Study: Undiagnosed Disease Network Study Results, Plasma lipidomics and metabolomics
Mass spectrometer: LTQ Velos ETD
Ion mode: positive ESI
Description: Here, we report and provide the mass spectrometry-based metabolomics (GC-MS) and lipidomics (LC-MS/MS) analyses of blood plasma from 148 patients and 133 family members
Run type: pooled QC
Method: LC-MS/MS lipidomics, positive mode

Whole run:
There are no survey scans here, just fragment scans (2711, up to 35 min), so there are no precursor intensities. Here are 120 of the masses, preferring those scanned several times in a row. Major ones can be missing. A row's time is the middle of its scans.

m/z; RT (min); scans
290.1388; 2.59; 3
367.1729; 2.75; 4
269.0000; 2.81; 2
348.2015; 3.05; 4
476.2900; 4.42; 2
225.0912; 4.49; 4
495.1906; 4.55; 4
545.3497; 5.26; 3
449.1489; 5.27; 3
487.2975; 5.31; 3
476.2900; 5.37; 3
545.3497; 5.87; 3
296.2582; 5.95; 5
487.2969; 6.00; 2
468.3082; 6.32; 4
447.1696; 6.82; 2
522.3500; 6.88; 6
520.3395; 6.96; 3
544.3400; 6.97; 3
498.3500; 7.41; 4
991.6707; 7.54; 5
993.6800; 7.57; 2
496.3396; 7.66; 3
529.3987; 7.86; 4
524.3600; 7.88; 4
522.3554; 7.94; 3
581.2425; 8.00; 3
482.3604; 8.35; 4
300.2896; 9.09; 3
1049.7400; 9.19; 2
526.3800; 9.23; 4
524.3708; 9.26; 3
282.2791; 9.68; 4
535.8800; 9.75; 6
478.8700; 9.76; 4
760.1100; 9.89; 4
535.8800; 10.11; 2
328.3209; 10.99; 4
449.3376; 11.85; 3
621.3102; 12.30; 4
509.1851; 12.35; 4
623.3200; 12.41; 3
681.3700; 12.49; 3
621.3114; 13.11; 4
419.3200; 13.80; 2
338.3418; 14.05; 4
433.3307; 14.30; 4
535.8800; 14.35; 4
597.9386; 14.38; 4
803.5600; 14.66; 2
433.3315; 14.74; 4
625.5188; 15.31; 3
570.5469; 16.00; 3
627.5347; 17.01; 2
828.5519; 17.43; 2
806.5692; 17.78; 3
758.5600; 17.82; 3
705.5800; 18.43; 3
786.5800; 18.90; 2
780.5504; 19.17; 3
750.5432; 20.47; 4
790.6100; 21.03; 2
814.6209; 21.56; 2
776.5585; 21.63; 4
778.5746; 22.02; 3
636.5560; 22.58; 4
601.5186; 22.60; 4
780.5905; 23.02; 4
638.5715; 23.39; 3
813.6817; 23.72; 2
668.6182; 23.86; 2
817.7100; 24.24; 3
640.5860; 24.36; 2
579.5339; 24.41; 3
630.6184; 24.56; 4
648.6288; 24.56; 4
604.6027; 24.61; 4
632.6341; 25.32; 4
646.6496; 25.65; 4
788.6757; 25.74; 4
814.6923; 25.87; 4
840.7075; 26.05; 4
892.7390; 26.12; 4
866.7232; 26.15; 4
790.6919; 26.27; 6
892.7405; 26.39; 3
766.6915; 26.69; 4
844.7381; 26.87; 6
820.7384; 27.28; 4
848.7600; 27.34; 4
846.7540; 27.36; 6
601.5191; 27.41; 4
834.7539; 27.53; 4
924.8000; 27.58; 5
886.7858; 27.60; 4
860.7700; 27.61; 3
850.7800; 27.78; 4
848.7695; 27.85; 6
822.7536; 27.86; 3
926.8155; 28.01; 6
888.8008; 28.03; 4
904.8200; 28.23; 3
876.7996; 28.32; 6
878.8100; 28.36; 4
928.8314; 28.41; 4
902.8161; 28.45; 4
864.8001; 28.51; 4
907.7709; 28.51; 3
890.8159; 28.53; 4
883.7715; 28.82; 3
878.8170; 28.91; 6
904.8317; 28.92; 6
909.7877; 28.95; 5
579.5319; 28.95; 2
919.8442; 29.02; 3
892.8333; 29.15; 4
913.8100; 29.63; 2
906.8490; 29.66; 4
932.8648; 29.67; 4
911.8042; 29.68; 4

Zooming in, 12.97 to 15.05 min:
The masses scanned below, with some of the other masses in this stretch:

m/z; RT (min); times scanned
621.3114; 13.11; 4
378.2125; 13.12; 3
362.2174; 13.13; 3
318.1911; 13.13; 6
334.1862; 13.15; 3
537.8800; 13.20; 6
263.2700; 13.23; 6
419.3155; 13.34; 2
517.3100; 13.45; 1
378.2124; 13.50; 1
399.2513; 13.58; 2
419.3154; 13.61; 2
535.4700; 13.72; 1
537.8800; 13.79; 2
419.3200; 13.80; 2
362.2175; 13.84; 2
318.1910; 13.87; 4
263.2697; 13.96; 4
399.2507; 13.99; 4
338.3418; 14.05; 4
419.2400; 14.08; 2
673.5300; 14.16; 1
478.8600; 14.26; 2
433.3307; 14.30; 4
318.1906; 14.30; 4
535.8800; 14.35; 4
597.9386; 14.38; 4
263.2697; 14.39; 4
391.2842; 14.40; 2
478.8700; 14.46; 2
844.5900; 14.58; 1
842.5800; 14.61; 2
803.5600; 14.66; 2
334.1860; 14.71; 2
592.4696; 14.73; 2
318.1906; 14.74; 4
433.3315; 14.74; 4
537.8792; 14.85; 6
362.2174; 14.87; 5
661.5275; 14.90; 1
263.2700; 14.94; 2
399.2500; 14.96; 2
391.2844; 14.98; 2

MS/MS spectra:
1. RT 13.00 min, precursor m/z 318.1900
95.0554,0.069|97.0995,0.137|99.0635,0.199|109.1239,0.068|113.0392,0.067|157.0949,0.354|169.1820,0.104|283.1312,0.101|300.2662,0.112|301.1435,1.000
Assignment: Composition C15H28NO6+; not identified further. This scan alone may not settle the call. Some main peaks are unassigned, so the spectrum may be mixed.

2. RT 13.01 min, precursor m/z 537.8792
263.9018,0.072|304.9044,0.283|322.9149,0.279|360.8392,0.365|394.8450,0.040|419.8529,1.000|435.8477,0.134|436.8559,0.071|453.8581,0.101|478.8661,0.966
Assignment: Reads as inorganic or metal-containing ion.

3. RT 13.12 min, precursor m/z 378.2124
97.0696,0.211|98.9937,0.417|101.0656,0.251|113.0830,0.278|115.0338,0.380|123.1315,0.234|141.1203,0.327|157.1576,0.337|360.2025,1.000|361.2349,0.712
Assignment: Tentative composition C17H32NO8+. This scan alone may not settle the call.

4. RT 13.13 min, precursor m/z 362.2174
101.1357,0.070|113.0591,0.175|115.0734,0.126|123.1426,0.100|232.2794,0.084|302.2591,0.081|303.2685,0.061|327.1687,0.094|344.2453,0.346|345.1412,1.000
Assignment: Composition C17H32NO7+; not identified further. This scan alone may not settle the call.

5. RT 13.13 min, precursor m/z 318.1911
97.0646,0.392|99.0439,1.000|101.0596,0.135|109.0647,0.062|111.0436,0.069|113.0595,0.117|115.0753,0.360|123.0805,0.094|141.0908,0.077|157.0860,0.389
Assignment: Ion C15H28NO6+, likely [M+NH4]+ of C15H24O6; structure open.
Peak formulas, by exact mass: 157.0860 C8H13O3+ | 141.0908 C8H13O2+ | 123.0805 C8H11O+ | 115.0753 C6H11O2+ | 113.0595 C6H9O2+ | 111.0436 C6H7O2+ | 109.0647 C7H9O+ | 101.0596 C5H9O2+ | 99.0439 C5H7O2+ | 97.0646 C6H9O+

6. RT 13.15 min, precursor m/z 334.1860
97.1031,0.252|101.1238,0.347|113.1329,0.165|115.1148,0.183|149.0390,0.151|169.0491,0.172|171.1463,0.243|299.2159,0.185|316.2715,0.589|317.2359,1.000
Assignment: Composition C15H28NO7+; not identified further. This scan alone may not settle the call.

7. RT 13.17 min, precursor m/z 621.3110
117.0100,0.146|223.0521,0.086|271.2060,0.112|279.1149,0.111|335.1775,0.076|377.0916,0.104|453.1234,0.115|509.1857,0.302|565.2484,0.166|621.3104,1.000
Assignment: Ion C33H51O7P2+, likely [M+H]+ of C33H50O7P2; structure open. Likely class: Benzene and substituted derivatives.
Peak formulas, by exact mass: 621.3104 precursor | 565.2484 C29H43O7P2+ | 509.1857 C25H35O7P2+ | 453.1234 C21H27O7P2+ | 377.0916 C15H23O7P2+ | 335.1775 C19H28O3P+ | 279.1149 C15H20O3P+ | 271.2060 C19H27O+ | 223.0521 C11H12O3P+

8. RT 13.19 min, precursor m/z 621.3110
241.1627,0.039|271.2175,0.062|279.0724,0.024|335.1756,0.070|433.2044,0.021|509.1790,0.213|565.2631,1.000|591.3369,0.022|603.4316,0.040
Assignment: Composition C33H51O7P2+; not identified further. This scan alone may not settle the call.

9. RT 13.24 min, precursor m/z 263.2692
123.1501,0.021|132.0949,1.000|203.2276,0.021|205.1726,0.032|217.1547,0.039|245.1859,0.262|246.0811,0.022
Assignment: Tentative composition C14H35N2O2+. This scan alone may not settle the call. Some main peaks are unassigned, so the spectrum may be mixed.

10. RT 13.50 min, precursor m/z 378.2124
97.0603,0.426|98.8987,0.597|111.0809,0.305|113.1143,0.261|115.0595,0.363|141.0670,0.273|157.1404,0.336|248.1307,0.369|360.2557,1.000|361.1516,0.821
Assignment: Tentative composition C17H32NO8+. This scan alone may not settle the call. Some main peaks are unassigned, so the spectrum may be mixed.

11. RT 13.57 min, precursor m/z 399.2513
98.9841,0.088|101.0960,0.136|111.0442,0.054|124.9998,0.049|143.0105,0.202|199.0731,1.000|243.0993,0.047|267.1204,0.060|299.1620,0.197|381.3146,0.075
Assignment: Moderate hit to Tri(butoxyethyl)phosphate, CCCCOCCOP(=O)(OCCOCCCC)OCCOCCCC; C18H39O7P as [M+H]+. The formula is firmer than the structure. Belongs to Organic acids and derivatives > Organic phosphoric acids and derivatives.
Peak formulas, by exact mass: 299.1620 C12H28O6P+ | 243.0993 C8H20O6P+ | 199.0731 C6H16O5P+ | 143.0105 C2H8O5P+ | 124.9998 C2H6O4P+ | 101.0960 C6H13O+ | 98.9841 H4O4P+

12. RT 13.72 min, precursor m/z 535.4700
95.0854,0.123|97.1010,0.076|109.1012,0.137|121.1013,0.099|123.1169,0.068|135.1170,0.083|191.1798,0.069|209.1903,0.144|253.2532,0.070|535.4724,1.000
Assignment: Tentative composition C34H63O4+.
Peak formulas, by exact mass: 535.4724 precursor | 253.2532 C17H33O+ | 209.1903 C14H25O+ | 191.1798 C14H23+ | 135.1170 C10H15+ | 123.1169 C9H15+ | 121.1013 C9H13+ | 109.1012 C8H13+ | 97.1010 C7H13+ | 95.0854 C7H11+

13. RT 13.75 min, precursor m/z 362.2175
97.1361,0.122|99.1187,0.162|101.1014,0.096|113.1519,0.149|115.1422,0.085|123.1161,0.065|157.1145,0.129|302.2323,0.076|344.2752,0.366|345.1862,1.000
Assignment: Composition C17H32NO7+; not identified further. This scan alone may not settle the call.

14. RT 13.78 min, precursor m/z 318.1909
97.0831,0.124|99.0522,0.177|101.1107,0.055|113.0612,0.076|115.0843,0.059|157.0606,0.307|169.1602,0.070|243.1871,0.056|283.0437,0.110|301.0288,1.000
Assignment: Composition C15H28NO6+; not identified further. This scan alone may not settle the call. Some main peaks are unassigned, so the spectrum may be mixed.

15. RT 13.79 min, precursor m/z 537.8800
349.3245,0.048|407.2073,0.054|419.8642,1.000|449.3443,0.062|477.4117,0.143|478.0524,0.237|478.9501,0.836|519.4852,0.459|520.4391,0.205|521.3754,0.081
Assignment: Reads as inorganic or metal-containing ion. This scan alone may not settle the call.

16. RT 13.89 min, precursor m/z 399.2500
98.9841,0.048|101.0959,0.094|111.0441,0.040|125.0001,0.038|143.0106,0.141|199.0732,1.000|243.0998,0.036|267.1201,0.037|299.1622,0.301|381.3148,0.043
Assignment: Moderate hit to Tri(butoxyethyl)phosphate, CCCCOCCOP(=O)(OCCOCCCC)OCCOCCCC; C18H39O7P as [M+H]+. The formula is firmer than the structure. (Organic acids and derivatives / Organic phosphoric acids and derivatives).
Peak formulas, by exact mass: 299.1622 C12H28O6P+ | 243.0998 C8H20O6P+ | 199.0732 C6H16O5P+ | 143.0106 C2H8O5P+ | 125.0001 C2H6O4P+ | 101.0959 C6H13O+ | 98.9841 H4O4P+

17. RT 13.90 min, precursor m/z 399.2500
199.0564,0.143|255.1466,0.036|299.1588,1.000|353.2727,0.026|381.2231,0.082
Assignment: Tentative composition C18H40O7P+.

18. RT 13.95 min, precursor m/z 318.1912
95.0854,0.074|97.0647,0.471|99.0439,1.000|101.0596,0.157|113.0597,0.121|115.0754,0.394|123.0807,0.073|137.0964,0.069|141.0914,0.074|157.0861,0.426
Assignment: Ion C15H28NO6+, likely [M+NH4]+ of C15H24O6; structure open.
Peak formulas, by exact mass: 157.0861 C8H13O3+ | 141.0914 C8H13O2+ | 137.0964 C9H13O+ | 123.0807 C8H11O+ | 115.0754 C6H11O2+ | 113.0597 C6H9O2+ | 101.0596 C5H9O2+ | 99.0439 C5H7O2+ | 97.0647 C6H9O+ | 95.0854 C7H11+

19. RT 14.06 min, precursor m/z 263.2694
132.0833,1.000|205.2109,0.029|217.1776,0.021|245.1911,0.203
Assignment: Tentative composition C14H35N2O2+. This scan alone may not settle the call. Some main peaks are unassigned, so the spectrum may be mixed.

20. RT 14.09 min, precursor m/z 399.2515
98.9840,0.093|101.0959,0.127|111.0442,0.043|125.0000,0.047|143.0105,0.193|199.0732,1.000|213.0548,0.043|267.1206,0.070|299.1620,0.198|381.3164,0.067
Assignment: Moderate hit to Tri(butoxyethyl)phosphate, CCCCOCCOP(=O)(OCCOCCCC)OCCOCCCC; C18H39O7P as [M+H]+. The formula is firmer than the structure. Belongs to Organic phosphoric acids and derivatives.
Peak formulas, by exact mass: 299.1620 C12H28O6P+ | 199.0732 C6H16O5P+ | 143.0105 C2H8O5P+ | 125.0000 C2H6O4P+ | 101.0959 C6H13O+ | 98.9840 H4O4P+

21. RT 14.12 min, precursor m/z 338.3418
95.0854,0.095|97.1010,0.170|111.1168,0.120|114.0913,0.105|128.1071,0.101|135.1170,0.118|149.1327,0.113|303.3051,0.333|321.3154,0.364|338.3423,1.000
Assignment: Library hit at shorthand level: FA 22:1 amide | C22H43NO | [M+H]+. Belongs to fatty acid amide.
Peak formulas, by exact mass: 338.3423 precursor | 321.3154 C22H41O+ | 303.3051 C22H39+ | 149.1327 C11H17+ | 135.1170 C10H15+ | 128.1071 C7H14NO+ | 114.0913 C6H12NO+ | 111.1168 C8H15+ | 97.1010 C7H13+

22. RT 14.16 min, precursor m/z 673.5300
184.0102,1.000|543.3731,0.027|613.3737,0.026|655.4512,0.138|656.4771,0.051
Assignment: Tentative composition C37H74N2O6P+. This scan alone may not settle the call.

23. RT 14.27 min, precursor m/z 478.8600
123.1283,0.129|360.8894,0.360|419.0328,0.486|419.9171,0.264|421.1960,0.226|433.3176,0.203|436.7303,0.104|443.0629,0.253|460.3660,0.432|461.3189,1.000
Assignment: Reads as inorganic or metal-containing ion. This scan alone may not settle the call.

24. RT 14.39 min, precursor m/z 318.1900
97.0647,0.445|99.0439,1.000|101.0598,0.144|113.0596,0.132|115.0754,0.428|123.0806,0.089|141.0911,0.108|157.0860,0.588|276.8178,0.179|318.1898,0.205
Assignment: Ion C15H28NO6+, likely [M+NH4]+ of C15H24O6; structure open.
Peak formulas, by exact mass: 318.1898 precursor | 157.0860 C8H13O3+ | 141.0911 C8H13O2+ | 123.0806 C8H11O+ | 115.0754 C6H11O2+ | 113.0596 C6H9O2+ | 101.0598 C5H9O2+ | 99.0439 C5H7O2+ | 97.0647 C6H9O+

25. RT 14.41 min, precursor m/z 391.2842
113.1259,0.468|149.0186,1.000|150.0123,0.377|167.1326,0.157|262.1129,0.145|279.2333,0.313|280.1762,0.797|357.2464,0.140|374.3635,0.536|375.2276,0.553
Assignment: Tentative composition C24H39O4+. Some main peaks are unassigned, so the spectrum may be mixed.

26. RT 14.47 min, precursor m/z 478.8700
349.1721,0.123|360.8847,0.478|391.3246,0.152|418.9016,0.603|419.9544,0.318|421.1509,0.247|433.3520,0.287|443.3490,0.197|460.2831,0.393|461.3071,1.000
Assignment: Reads as inorganic or metal-containing ion. This scan alone may not settle the call.

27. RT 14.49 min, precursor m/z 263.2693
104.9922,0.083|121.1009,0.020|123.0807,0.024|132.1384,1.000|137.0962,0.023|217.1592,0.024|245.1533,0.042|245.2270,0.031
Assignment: Tentative composition C14H35N2O2+.
Peak formulas, by exact mass: 132.1384 C7H18NO+

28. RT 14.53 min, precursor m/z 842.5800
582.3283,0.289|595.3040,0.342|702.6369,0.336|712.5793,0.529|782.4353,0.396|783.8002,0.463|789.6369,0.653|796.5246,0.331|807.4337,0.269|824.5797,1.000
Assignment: Tentative composition C50H76N5O6+. This ion alone may not settle the call.

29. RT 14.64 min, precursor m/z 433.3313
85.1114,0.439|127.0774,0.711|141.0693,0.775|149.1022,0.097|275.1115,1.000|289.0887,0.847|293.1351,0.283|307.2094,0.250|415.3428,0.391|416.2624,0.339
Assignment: Tentative composition C27H45O4+. This scan alone may not settle the call. Some main peaks are unassigned, so the spectrum may be mixed.

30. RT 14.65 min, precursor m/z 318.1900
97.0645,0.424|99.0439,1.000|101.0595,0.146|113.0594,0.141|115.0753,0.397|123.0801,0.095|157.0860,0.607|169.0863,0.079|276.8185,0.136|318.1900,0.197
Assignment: Ion C15H28NO6+, likely [M+NH4]+ of C15H24O6; structure open.
Peak formulas, by exact mass: 318.1900 precursor | 169.0863 C9H13O3+ | 157.0860 C8H13O3+ | 123.0801 C8H11O+ | 115.0753 C6H11O2+ | 113.0594 C6H9O2+ | 101.0595 C5H9O2+ | 99.0439 C5H7O2+ | 97.0645 C6H9O+

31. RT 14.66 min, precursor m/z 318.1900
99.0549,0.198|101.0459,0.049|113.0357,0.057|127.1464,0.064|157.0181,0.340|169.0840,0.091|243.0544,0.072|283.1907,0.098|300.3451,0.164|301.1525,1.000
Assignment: Composition C15H28NO6+; not identified further. This scan alone may not settle the call.

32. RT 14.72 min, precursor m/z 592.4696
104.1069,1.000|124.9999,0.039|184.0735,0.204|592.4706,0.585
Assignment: Lipid LPC O-24:1 (C32H66NO6P, [M+H]+); chains and positions are not fixed.
Peak formulas, by exact mass: 592.4706 precursor | 184.0735 C5H15NO4P+ | 104.1069 C5H14NO+

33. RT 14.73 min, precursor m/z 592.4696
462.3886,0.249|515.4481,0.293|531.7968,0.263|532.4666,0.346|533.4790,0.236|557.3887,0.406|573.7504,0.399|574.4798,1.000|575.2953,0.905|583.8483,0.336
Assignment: Composition C32H67NO6P+; not identified further. This scan alone may not settle the call.

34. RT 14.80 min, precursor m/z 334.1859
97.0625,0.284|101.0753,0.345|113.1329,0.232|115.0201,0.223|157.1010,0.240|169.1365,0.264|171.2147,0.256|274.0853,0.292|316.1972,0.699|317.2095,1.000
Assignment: By mass alone: 113.1329 C8H17+.

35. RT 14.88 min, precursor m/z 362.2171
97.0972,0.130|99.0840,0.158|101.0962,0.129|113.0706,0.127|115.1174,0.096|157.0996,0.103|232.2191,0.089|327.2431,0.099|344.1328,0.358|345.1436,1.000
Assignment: Composition C17H32NO7+; not identified further. This scan alone may not settle the call.

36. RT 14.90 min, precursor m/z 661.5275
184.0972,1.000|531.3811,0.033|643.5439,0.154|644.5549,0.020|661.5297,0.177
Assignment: Tentative composition C36H74N2O6P+.
Peak formulas, by exact mass: 661.5297 precursor | 184.0972 C9H14NO3+

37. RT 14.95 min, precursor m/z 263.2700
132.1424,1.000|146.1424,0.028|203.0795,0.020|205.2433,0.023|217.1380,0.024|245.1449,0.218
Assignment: Tentative composition C14H35N2O2+. This scan alone may not settle the call. Some main peaks are unassigned, so the spectrum may be mixed.

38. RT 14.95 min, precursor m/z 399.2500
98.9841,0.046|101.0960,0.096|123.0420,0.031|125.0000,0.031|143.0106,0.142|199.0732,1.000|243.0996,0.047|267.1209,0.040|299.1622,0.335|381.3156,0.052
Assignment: Formula C18H39O7P, ion [M+H]+. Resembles Tri(butoxyethyl)phosphate (CCCCOCCOP(=O)(OCCOCCCC)OCCOCCCC) but not peak for peak; possibly an isomer. (Organic acids and derivatives / Organic phosphoric acids and derivatives).
Peak formulas, by exact mass: 299.1622 C12H28O6P+ | 243.0996 C8H20O6P+ | 199.0732 C6H16O5P+ | 143.0106 C2H8O5P+ | 125.0000 C2H6O4P+ | 101.0960 C6H13O+ | 98.9841 H4O4P+

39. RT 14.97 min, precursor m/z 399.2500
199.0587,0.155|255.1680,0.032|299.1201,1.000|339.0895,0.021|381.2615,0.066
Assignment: Composition C18H40O7P+; not identified further. This scan alone may not settle the call. Some main peaks are unassigned, so the spectrum may be mixed.

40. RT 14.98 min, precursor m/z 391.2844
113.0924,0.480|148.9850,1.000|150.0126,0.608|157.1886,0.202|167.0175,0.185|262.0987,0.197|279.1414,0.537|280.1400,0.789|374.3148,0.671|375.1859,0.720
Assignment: Tentative composition C24H39O4+. This scan alone may not settle the call. Some main peaks are unassigned, so the spectrum may be mixed.

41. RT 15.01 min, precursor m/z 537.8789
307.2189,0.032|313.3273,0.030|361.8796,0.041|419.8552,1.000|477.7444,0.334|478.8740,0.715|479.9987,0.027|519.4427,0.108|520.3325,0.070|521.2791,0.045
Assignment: Reads as inorganic or metal-containing ion. This scan alone may not settle the call.

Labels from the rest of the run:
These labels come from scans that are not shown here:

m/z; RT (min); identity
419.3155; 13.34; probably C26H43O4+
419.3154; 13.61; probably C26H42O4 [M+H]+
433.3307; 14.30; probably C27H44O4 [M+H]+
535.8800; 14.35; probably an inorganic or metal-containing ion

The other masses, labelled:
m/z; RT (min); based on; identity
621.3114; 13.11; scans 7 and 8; probably C33H50O7P2 [M+H]+
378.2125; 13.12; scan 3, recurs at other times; tentatively C17H32NO8+ (perhaps background, or a peak's tail)
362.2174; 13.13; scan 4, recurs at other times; probably C17H32NO7+ (perhaps background, or a peak's tail)
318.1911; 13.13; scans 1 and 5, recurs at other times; probably C15H24O6 [M+NH4]+ (perhaps background, or a peak's tail)
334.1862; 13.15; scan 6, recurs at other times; probably C15H28NO7+ (perhaps background, or a peak's tail)
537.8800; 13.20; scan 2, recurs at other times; probably an inorganic or metal-containing ion (perhaps background, or a peak's tail)
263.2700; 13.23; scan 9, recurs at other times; tentatively C14H35N2O2+ (the spectrum may be mixed) (perhaps background, or a peak's tail)
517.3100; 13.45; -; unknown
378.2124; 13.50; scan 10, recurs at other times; tentatively C17H32NO8+ (the spectrum may be mixed) (perhaps background, or a peak's tail)
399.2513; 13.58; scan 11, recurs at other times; tentatively Tri(butoxyethyl)phosphate or an isomer, C18H39O7P [M+H]+, usually a lab contaminant (perhaps background, or a peak's tail)
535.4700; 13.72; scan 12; tentatively C34H63O4+
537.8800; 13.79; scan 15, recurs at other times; probably an inorganic or metal-containing ion (perhaps background, or a peak's tail)
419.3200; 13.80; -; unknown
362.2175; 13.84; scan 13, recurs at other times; probably C17H32NO7+ (perhaps background, or a peak's tail)
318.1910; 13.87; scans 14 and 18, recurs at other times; probably C15H24O6 [M+NH4]+ (perhaps background, or a peak's tail)
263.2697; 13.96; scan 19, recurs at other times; tentatively C14H35N2O2+ (the spectrum may be mixed) (perhaps background, or a peak's tail)
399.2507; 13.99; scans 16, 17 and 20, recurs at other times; tentatively Tri(butoxyethyl)phosphate or an isomer, C18H39O7P [M+H]+, usually a lab contaminant (perhaps background, or a peak's tail)
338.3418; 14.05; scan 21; putatively FA 22:1 amide, C22H43NO [M+H]+, usually a lab contaminant
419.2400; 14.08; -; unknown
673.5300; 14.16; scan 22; tentatively C37H74N2O6P+
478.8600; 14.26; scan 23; probably an inorganic or metal-containing ion
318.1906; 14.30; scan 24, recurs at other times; probably C15H24O6 [M+NH4]+ (perhaps background, or a peak's tail)
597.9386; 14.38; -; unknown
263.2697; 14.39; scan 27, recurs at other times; tentatively C14H35N2O2+ (perhaps background, or a peak's tail)
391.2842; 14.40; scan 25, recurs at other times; tentatively C24H39O4+ (the spectrum may be mixed) (perhaps background, or a peak's tail)
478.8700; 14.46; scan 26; probably an inorganic or metal-containing ion
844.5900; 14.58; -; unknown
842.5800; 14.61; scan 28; tentatively C50H76N5O6+
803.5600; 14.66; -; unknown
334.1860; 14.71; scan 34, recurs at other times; unknown (perhaps background, or a peak's tail)
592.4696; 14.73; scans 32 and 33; LPC O-24:1, C32H66NO6P [M+H]+
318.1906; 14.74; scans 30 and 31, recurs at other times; probably C15H24O6 [M+NH4]+ (perhaps background, or a peak's tail)
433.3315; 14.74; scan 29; tentatively C27H45O4+ (the spectrum may be mixed)
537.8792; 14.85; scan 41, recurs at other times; probably an inorganic or metal-containing ion (perhaps background, or a peak's tail)
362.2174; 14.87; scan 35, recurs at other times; probably C17H32NO7+ (perhaps background, or a peak's tail)
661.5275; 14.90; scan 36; tentatively C36H74N2O6P+
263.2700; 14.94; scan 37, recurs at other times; tentatively C14H35N2O2+ (the spectrum may be mixed) (perhaps background, or a peak's tail)
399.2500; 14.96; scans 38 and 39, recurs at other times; tentatively Tri(butoxyethyl)phosphate or an isomer, C18H39O7P [M+H]+, usually a lab contaminant (perhaps background, or a peak's tail)
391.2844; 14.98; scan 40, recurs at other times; tentatively C24H39O4+ (the spectrum may be mixed) (perhaps background, or a peak's tail)